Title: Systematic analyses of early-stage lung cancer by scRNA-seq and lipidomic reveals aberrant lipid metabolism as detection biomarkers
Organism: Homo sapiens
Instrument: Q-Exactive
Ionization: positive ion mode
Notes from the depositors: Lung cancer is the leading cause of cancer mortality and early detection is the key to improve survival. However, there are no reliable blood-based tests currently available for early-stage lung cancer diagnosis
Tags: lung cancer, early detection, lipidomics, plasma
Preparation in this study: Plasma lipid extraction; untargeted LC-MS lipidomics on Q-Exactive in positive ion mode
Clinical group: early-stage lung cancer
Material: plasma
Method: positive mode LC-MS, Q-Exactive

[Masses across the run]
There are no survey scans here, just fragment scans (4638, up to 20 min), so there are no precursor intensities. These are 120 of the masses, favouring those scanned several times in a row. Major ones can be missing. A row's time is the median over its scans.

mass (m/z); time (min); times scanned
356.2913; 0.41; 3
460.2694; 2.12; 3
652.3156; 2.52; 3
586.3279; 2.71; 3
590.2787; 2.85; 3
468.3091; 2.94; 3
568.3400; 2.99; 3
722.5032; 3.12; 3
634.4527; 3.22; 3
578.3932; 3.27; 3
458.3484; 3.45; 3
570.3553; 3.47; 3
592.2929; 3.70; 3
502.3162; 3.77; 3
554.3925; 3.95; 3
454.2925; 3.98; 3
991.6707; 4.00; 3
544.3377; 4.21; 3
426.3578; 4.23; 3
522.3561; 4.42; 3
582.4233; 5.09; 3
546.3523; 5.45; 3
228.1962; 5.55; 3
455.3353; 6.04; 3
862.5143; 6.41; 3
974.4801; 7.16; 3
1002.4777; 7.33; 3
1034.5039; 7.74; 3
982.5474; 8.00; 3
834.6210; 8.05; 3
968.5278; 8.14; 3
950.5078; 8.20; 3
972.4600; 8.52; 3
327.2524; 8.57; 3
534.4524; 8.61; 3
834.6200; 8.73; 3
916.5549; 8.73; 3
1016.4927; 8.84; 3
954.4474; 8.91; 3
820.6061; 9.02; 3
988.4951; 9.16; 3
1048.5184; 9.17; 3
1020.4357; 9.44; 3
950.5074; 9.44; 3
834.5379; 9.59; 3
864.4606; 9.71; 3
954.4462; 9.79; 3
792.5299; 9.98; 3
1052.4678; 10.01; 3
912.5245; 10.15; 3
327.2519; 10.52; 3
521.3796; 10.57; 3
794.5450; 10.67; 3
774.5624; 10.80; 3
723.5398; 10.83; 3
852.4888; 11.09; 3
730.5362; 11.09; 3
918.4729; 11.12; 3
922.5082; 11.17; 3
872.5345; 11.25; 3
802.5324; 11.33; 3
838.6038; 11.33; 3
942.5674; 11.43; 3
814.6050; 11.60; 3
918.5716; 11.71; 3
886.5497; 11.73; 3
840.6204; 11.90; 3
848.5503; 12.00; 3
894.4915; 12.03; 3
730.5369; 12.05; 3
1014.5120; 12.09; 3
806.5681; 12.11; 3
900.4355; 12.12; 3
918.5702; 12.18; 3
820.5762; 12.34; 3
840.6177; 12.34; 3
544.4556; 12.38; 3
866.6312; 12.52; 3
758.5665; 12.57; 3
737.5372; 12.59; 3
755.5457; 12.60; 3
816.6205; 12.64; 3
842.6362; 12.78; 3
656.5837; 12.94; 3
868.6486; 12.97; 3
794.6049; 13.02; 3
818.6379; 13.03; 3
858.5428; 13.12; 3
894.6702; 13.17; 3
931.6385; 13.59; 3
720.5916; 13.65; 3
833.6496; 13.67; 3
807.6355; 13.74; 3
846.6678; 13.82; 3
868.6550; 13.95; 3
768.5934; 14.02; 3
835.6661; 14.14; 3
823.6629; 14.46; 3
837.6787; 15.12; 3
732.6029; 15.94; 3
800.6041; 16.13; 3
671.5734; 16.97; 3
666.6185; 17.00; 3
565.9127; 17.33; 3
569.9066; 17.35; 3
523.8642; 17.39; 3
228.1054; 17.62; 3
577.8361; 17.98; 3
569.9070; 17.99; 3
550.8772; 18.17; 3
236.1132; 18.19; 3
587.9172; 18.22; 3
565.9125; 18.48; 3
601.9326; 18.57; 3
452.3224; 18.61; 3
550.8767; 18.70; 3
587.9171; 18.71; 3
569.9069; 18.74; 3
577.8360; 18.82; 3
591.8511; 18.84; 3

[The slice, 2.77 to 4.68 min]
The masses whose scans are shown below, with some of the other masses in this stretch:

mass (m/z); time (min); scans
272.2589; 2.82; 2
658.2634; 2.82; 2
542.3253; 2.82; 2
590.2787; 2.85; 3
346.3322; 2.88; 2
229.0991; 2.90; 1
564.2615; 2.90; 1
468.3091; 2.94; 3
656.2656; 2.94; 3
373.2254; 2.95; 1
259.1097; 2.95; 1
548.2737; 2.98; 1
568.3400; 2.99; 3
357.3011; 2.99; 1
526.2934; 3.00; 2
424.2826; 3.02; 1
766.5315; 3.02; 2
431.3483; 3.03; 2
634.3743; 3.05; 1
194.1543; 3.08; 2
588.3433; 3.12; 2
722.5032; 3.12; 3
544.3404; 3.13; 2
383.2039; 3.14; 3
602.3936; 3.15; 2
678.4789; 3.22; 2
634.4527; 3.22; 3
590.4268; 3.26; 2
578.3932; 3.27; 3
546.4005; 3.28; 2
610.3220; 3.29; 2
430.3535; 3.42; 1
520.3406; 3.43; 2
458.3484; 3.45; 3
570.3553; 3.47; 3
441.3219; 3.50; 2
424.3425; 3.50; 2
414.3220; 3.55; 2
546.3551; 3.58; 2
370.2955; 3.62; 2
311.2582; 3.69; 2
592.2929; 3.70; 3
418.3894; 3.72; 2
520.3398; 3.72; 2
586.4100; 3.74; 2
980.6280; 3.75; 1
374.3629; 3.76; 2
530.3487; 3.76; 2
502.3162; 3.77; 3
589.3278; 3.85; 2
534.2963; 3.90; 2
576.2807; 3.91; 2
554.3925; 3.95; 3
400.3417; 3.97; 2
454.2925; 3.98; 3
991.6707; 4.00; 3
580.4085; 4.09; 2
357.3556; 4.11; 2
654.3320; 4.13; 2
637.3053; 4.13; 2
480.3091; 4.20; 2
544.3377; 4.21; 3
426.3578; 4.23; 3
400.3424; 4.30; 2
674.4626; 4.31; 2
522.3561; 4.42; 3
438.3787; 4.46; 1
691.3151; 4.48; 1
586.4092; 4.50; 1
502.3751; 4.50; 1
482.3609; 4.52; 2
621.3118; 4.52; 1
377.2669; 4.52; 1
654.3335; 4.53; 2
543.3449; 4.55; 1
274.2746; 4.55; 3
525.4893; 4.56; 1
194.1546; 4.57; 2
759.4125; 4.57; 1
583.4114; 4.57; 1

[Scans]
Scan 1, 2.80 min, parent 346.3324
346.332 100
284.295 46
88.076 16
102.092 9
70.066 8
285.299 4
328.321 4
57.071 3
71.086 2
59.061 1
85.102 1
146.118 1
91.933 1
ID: Tentatively 2-[2-(2-hydroxyethoxy)ethyl-tetradecylamino]ethanol, CCCCCCCCCCCCCCN(CCO)CCOCCO or a related isomer (C20H43NO3, [M+H]+). Confidence 0.54.
Peaks: 57.071 C4H9+ | 70.066 C4H8N+ | 71.086 C5H11+ | 88.076 C4H10NO+ | 102.092 C5H12NO+ | 284.295 C18H38NO+ loss of C2H6O2 | 328.321 C20H42NO2+ loss of H2O | 346.332 C20H44NO3+ precursor

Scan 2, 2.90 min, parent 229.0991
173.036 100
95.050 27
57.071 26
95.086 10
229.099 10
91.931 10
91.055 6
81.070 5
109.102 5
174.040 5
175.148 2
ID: C11H18O3P+; most likely C11H17O3P as [M+H]+. No structure assigned. Confidence 0.85.
Candidates for C11H17O3P [M+H]+, with the chance of each: (4-tert-butylphenoxy)-methylphosphinic acid, CC(C)(C)c1ccc(OP(C)(=O)O)cc1 (0.10) | [butoxy(methyl)phosphoryl]oxybenzene, CCCCOP(C)(=O)Oc1ccccc1 (0.05) | not listed (0.85)
Peaks: 57.071 C4H9+ | 81.070 C6H9+ | 91.055 C7H7+ | 95.086 C7H11+ | 109.102 C8H13+ | 173.036 C7H10O3P+ loss of C4H8 | 229.099 C11H18O3P+ precursor

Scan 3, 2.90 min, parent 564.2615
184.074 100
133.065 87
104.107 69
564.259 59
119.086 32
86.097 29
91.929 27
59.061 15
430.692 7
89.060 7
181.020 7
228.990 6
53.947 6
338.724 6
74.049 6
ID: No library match. Formula: undetermined. Fragments with one fitting formula: 104.107 C5H14NO+, 89.060 C4H9O2+, 86.097 C5H12N+, 59.061 C2H7N2+.

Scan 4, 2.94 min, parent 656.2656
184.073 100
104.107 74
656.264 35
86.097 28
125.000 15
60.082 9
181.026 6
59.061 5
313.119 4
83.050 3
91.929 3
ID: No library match. Formula: undetermined. Fragments with one fitting formula: 104.107 C5H14NO+, 86.097 C5H12N+, 60.082 C3H10N+.

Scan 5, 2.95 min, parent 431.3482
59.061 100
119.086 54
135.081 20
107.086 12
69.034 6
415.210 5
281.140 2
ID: Tentative composition C23H47N2O5+. Another ion of the same compound would help confirm this. Confidence 0.50.
Peaks: 59.061 C2H7N2+ | 69.034 C4H5O+ | 107.086 C8H11+ | 119.086 C9H11+ | 135.081 C9H11O+

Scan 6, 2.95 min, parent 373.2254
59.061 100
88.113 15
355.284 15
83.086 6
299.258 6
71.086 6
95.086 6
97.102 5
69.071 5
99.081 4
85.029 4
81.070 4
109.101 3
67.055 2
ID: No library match. Formula: undetermined. Fragments with one fitting formula: 97.102 C7H13+, 95.086 C7H11+, 88.113 C5H14N+, 83.086 C6H11+, 71.086 C5H11+, 59.061 C2H7N2+.

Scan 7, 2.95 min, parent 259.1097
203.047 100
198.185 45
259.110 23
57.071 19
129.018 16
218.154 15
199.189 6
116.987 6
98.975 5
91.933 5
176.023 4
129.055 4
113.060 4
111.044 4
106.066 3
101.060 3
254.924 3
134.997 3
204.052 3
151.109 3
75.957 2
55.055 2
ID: Tentatively (4-tert-butylphenyl) dimethyl phosphate, COP(=O)(OC)Oc1ccc(C(C)(C)C)cc1 (C12H19O4P, [M+H]+). Confidence 0.61.
Candidates for C12H19O4P [M+H]+, with the chance of each: (4-tert-butylphenyl) dimethyl phosphate, COP(=O)(OC)Oc1ccc(C(C)(C)C)cc1 (0.61) | not listed (0.39)
Peaks: 57.071 C4H9+ | 203.047 C8H12O4P+ loss of C4H8 | 259.110 C12H20O4P+ precursor

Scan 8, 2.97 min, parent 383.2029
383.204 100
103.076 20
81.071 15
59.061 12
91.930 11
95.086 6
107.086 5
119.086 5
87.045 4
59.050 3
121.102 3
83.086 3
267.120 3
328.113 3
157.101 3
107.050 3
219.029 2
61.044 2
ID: Tentative composition C18H32NaO7+. This spectrum alone may not be enough to confirm it. Confidence 0.57.
Candidates for C18H32O7 [M+Na]+, with the chance of each: Tributyl citrate, CCCCOC(=O)CC(O)(CC(=O)OCCCC)C(=O)OCCCC (0.32) | tris(2-methylpropyl) 2-hydroxypropane-1,2,3-tricarboxylate, CC(C)COC(=O)CC(O)(CC(=O)OCC(C)C)C(=O)OCC(C)C (0.05) | dibutyl 2-(1-butylperoxyethenyl)-2-hydroxybutanedioate, C=C(OOCCCC)C(O)(CC(=O)OCCCC)C(=O)OCCCC (0.05) | not listed (0.58)
Peaks: 59.050 C3H7O+ | 81.071 C6H9+ | 83.086 C6H11+ | 87.045 C4H7O2+ | 95.086 C7H11+ | 103.076 C5H11O2+ | 107.050 C7H7O+ | 107.086 C8H11+ | 119.086 C9H11+ | 121.102 C9H13+ | 157.101 C12H13+ | 267.120 C12H20NaO5+ | 383.204 C18H32NaO7+ precursor

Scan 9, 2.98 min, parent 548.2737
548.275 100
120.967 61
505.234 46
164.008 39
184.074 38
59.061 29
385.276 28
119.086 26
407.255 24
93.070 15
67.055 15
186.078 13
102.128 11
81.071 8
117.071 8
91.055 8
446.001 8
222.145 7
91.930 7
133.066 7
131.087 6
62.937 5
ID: Ion formula C27H44NNaO7P+; adduct and structure open. Confidence 0.99. Likely class: Glycerophospholipids.
Peaks: 67.055 C5H7+ | 81.071 C6H9+ | 91.055 C7H7+ | 93.070 C7H9+ | 102.128 C6H16N+ | 117.071 C9H9+ | 119.086 C9H11+ | 131.087 C10H11+ | 133.066 C9H9O+ | 164.008 C2H8NNaO4P+ | 186.078 C8H12NO4+ | 505.234 C25H39NaO7P+ loss of C2H5N | 548.275 C27H44NNaO7P+ precursor

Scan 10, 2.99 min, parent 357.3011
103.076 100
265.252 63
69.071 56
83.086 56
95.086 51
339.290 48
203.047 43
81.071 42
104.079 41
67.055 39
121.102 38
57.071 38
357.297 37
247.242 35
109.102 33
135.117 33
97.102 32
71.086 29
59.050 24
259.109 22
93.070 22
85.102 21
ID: C21H41O4+; most likely C21H40O4 as [M+H]+. No structure assigned. Confidence 0.98. Likely class: Glycerolipids.
Peaks: 57.071 C4H9+ | 59.050 C3H7O+ | 67.055 C5H7+ | 69.071 C5H9+ | 71.086 C5H11+ | 81.071 C6H9+ | 83.086 C6H11+ | 85.102 C6H13+ | 93.070 C7H9+ | 95.086 C7H11+ | 97.102 C7H13+ | 103.076 C5H11O2+ | 109.102 C8H13+ | 121.102 C9H13+ | 135.117 C10H15+ | 247.242 C18H31+ | 265.252 C18H33O+ loss of C3H8O3 | 339.290 C21H39O3+ loss of H2O | 357.297 C21H41O4+ precursor

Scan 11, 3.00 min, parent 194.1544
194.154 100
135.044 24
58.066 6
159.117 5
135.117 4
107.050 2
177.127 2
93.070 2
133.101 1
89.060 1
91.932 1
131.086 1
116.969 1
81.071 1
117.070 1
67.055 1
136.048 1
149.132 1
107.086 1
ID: C12H20NO+; most likely C12H19NO as [M+H]+. No structure assigned.

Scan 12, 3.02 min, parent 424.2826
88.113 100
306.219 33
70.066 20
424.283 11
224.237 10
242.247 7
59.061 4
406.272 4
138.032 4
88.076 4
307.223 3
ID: Tentative composition C22H43KNO4+. Another ion of the same compound would help confirm this. Confidence 0.63.
Peaks: 70.066 C4H8N+ | 88.113 C5H14N+ | 224.237 C15H30N+ | 242.247 C15H32NO+ | 306.219 C17H33KNO+ | 406.272 C22H41KNO3+ loss of H2O | 424.283 C22H43KNO4+ precursor

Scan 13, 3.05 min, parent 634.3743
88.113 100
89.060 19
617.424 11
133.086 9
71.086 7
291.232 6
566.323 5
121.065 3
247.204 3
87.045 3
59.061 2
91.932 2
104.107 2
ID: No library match. Formula: undetermined. Fragments with one fitting formula: 89.060 C4H9O2+, 88.113 C5H14N+, 71.086 C5H11+.

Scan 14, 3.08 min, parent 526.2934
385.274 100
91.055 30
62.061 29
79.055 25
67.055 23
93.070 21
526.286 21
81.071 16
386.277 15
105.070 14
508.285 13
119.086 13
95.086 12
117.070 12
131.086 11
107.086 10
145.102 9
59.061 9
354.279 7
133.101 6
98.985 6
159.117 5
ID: Fragments are those of a lysophosphatidylethanolamine. Mass fits LPE 22:6, C27H44NO7P, as [M+H]+.
Peaks: 62.061 C2H8NO+ | 67.055 C5H7+ | 79.055 C6H7+ | 81.071 C6H9+ | 91.055 C7H7+ | 93.070 C7H9+ | 95.086 C7H11+ | 98.985 H4O4P+ | 105.070 C8H9+ | 107.086 C8H11+ | 117.070 C9H9+ | 119.086 C9H11+ | 131.086 C10H11+ | 133.101 C10H13+ | 145.102 C11H13+ | 159.117 C12H15+ | 508.285 C27H43NO6P+ loss of H2O

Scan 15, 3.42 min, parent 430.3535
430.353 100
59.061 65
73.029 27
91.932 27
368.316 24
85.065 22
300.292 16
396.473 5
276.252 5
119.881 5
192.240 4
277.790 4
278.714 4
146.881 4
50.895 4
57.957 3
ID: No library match. Formula: undetermined. Fragments with one fitting formula: 73.029 C3H5O2+, 59.061 C2H7N2+.

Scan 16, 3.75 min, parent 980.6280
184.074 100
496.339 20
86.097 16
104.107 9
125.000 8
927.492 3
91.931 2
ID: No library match. Formula: undetermined. Fragments with one fitting formula: 104.107 C5H14NO+, 86.097 C5H12N+.

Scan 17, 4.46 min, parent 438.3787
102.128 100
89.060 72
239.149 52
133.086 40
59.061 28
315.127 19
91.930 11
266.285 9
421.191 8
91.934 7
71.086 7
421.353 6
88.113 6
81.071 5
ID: Tentative composition C23H52NO6+. Confidence 0.76.
Peaks: 71.086 C5H11+ | 81.071 C6H9+ | 239.149 C10H23O6+ | 421.353 C23H49O6+ loss of NH3

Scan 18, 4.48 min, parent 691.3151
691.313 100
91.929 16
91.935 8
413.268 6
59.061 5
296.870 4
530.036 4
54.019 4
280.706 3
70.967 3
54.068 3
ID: Tentative composition C34H54NaO9P2+. Another ion of the same compound would help confirm this.

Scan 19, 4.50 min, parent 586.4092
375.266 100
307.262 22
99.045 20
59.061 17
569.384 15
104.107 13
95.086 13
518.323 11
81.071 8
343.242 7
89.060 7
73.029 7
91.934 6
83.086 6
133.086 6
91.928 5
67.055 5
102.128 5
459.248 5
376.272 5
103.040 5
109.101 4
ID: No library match. Formula: undetermined. Mass differences fit NH3 to 569.384. Fragments with one fitting formula: 104.107 C5H14NO+, 95.086 C7H11+, 89.060 C4H9O2+, 83.086 C6H11+, 81.071 C6H9+, 73.029 C3H5O2+, 67.055 C5H7+, 59.061 C2H7N2+.

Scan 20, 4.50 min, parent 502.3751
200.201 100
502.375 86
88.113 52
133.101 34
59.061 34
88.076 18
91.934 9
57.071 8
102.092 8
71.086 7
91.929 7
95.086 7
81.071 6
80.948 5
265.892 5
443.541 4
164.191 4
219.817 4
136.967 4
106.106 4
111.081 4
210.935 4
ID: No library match. Formula: undetermined. Fragments with one fitting formula: 95.086 C7H11+, 88.113 C5H14N+, 88.076 C4H10NO+, 81.071 C6H9+, 71.086 C5H11+, 59.061 C2H7N2+, 57.071 C4H9+.

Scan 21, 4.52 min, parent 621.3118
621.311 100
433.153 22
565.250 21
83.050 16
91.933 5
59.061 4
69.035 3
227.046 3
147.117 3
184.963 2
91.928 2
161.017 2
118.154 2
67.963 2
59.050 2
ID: Tentative composition C33H51O7P2+. Confidence 0.58.
Peaks: 59.050 C3H7O+ | 69.035 C4H5O+ | 83.050 C5H7O+ | 147.117 C11H15+ | 227.046 C10H12O4P+ | 433.153 C19H31O7P2+ | 565.250 C29H43O7P2+ loss of C4H8 | 621.311 C33H51O7P2+ precursor

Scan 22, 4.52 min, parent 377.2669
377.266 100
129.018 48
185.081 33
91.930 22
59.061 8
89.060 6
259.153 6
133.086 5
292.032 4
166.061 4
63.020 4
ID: Likely the lipid MG 18:2 (C21H38O4, [M+Na]+). Another ion of the same compound would help confirm this. Confidence 0.82.
Peaks: 129.018 C5H5O4+ | 185.081 C9H13O4+ | 377.266 C21H38NaO4+ precursor

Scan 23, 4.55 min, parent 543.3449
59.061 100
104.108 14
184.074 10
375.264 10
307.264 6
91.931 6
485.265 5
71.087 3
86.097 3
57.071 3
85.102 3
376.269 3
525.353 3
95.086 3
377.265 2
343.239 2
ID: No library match. Formula: undetermined. Fragments with one fitting formula: 104.108 C5H14NO+, 59.061 C2H7N2+.

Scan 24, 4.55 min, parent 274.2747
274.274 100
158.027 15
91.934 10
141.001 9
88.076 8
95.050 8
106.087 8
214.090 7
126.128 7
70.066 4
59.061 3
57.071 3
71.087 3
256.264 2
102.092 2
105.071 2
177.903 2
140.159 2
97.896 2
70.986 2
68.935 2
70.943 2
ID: Ion formula C16H36NO2+; adduct and structure open.

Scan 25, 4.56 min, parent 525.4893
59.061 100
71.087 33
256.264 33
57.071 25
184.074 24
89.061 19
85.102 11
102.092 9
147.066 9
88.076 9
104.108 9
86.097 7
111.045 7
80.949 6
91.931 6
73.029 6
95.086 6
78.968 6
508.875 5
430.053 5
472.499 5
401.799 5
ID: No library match. Formula: undetermined. Fragments with one fitting formula: 104.108 C5H14NO+, 95.086 C7H11+, 89.061 C4H9O2+, 88.076 C4H10NO+, 86.097 C5H12N+, 85.102 C6H13+, 73.029 C3H5O2+, 71.087 C5H11+, 59.061 C2H7N2+, 57.071 C4H9+.

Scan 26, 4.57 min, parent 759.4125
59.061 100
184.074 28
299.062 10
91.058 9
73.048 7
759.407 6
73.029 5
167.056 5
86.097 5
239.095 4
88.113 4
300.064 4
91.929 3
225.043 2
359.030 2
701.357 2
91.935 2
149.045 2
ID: Tentative composition C37H65N2O10P2+. Another ion of the same compound would help confirm this. Confidence 0.62.
Peaks: 59.061 C2H7N2+ | 73.029 C3H5O2+ | 86.097 C5H12N+ | 88.113 C5H14N+ | 167.056 C5H11O6+ | 184.074 C5H15NO4P+ | 759.407 C37H65N2O10P2+ precursor

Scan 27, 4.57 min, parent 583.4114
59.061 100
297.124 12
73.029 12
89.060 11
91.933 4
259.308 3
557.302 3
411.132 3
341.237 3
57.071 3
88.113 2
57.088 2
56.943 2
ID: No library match. Candidate ion formulas, none certain: C35H55N2O5+, score 0.16. Fragments with one fitting formula: 89.060 C4H9O2+, 73.029 C3H5O2+, 59.061 C2H7N2+.

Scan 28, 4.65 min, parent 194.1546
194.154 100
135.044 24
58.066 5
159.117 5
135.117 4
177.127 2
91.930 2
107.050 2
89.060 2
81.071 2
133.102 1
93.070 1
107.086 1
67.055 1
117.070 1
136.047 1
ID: C12H20NO+; most likely C12H19NO as [M+H]+. No structure assigned.

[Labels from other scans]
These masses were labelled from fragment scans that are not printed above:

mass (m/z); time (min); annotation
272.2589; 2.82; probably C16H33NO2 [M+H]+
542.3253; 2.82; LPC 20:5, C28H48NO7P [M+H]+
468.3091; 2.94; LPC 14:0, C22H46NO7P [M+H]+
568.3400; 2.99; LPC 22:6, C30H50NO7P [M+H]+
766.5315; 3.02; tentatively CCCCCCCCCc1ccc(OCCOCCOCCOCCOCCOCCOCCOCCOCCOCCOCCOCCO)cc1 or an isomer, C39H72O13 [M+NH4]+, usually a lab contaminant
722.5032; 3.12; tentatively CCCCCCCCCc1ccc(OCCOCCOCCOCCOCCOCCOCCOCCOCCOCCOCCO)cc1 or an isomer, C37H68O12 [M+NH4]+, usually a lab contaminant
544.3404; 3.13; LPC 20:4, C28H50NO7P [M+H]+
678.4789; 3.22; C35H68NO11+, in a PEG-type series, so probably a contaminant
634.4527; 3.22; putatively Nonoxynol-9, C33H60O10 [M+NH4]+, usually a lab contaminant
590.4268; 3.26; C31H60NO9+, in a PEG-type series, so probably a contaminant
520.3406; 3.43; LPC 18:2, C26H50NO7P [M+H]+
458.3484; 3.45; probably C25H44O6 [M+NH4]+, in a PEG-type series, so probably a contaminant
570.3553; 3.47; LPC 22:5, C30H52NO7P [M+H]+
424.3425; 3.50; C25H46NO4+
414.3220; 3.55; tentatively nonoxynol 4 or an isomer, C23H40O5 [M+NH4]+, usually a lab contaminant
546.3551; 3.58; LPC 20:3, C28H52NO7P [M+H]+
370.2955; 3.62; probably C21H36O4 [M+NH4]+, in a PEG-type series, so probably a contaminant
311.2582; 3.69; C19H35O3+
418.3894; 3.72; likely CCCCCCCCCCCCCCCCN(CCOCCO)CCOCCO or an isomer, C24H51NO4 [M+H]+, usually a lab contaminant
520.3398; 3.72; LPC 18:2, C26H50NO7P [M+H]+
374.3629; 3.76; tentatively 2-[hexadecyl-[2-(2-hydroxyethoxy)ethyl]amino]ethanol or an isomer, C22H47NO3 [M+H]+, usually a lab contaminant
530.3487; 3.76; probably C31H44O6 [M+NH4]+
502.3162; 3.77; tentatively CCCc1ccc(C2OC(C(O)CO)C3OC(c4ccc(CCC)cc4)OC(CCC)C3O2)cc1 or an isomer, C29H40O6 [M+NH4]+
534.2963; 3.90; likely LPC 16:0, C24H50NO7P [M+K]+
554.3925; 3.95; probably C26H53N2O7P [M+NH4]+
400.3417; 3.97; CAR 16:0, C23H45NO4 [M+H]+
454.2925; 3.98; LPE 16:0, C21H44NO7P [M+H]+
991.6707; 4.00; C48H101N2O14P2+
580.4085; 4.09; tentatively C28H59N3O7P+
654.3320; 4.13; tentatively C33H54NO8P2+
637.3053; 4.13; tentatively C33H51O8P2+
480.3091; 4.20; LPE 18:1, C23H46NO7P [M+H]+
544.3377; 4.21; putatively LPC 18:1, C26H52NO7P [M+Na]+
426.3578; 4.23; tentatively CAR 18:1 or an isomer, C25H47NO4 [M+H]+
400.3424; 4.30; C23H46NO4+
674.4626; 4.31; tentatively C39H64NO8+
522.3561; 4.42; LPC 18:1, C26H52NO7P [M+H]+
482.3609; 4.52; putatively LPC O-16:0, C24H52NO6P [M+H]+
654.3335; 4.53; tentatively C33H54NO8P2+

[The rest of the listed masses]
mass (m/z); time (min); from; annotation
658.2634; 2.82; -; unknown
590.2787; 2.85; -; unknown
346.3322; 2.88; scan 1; tentatively 2-[2-(2-hydroxyethoxy)ethyl-tetradecylamino]ethanol or an isomer, C20H43NO3 [M+H]+, usually a lab contaminant
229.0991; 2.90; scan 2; probably C11H17O3P [M+H]+
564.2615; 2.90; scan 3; unknown
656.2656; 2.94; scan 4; unknown
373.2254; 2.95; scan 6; unknown
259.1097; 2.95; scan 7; tentatively (4-tert-butylphenyl) dimethyl phosphate, C12H19O4P [M+H]+
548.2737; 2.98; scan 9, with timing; probably [M+Na]+ of the molecule that gives 526.2934 (LPE 22:6)
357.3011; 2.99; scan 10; probably C21H40O4 [M+H]+
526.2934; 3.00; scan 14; LPE 22:6, C27H44NO7P [M+H]+
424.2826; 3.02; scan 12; tentatively C22H43KNO4+
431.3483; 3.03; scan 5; tentatively C23H47N2O5+
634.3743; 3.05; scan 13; unknown
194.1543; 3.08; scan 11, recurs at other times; probably C12H19NO [M+H]+ (perhaps background, or a peak's tail)
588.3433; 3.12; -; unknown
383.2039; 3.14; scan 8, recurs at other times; tentatively C18H32NaO7+ (perhaps background, or a peak's tail)
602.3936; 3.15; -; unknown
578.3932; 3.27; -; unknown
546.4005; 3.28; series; likely an ethoxylated polymer, one of a series with steps of C2H4O
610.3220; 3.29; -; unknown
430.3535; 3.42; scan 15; unknown
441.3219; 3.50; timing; probably [M+H]+ of the molecule that gives 458.3484 (C25H44O6), in a PEG-type series, so probably a contaminant
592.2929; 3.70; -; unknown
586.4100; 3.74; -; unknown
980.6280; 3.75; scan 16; unknown
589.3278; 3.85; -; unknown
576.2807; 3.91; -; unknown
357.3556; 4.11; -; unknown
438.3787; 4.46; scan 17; tentatively C23H52NO6+
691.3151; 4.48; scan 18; tentatively C34H54NaO9P2+
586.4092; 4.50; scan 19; unknown
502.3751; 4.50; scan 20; unknown
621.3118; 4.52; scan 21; tentatively C33H51O7P2+
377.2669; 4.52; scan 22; likely MG 18:2, C21H38O4 [M+Na]+
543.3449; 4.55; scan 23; unknown
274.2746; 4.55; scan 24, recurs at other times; probably C16H36NO2+ (perhaps background, or a peak's tail)
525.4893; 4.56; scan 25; unknown
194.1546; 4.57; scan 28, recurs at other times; probably C12H19NO [M+H]+ (perhaps background, or a peak's tail)
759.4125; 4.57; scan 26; tentatively C37H65N2O10P2+
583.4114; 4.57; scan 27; unknown

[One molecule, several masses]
- At 3.00 min, 2 masses probably come from one molecule, LPE 22:6 (C27H44NO7P): 526.2934 [M+H]+ and 548.2737 [M+Na]+.
- At 3.45 min, 2 masses probably come from one molecule, C25H44O6, in a PEG-type series, so probably a contaminant: 458.3484 [M+NH4]+ and 441.3219 [M+H]+.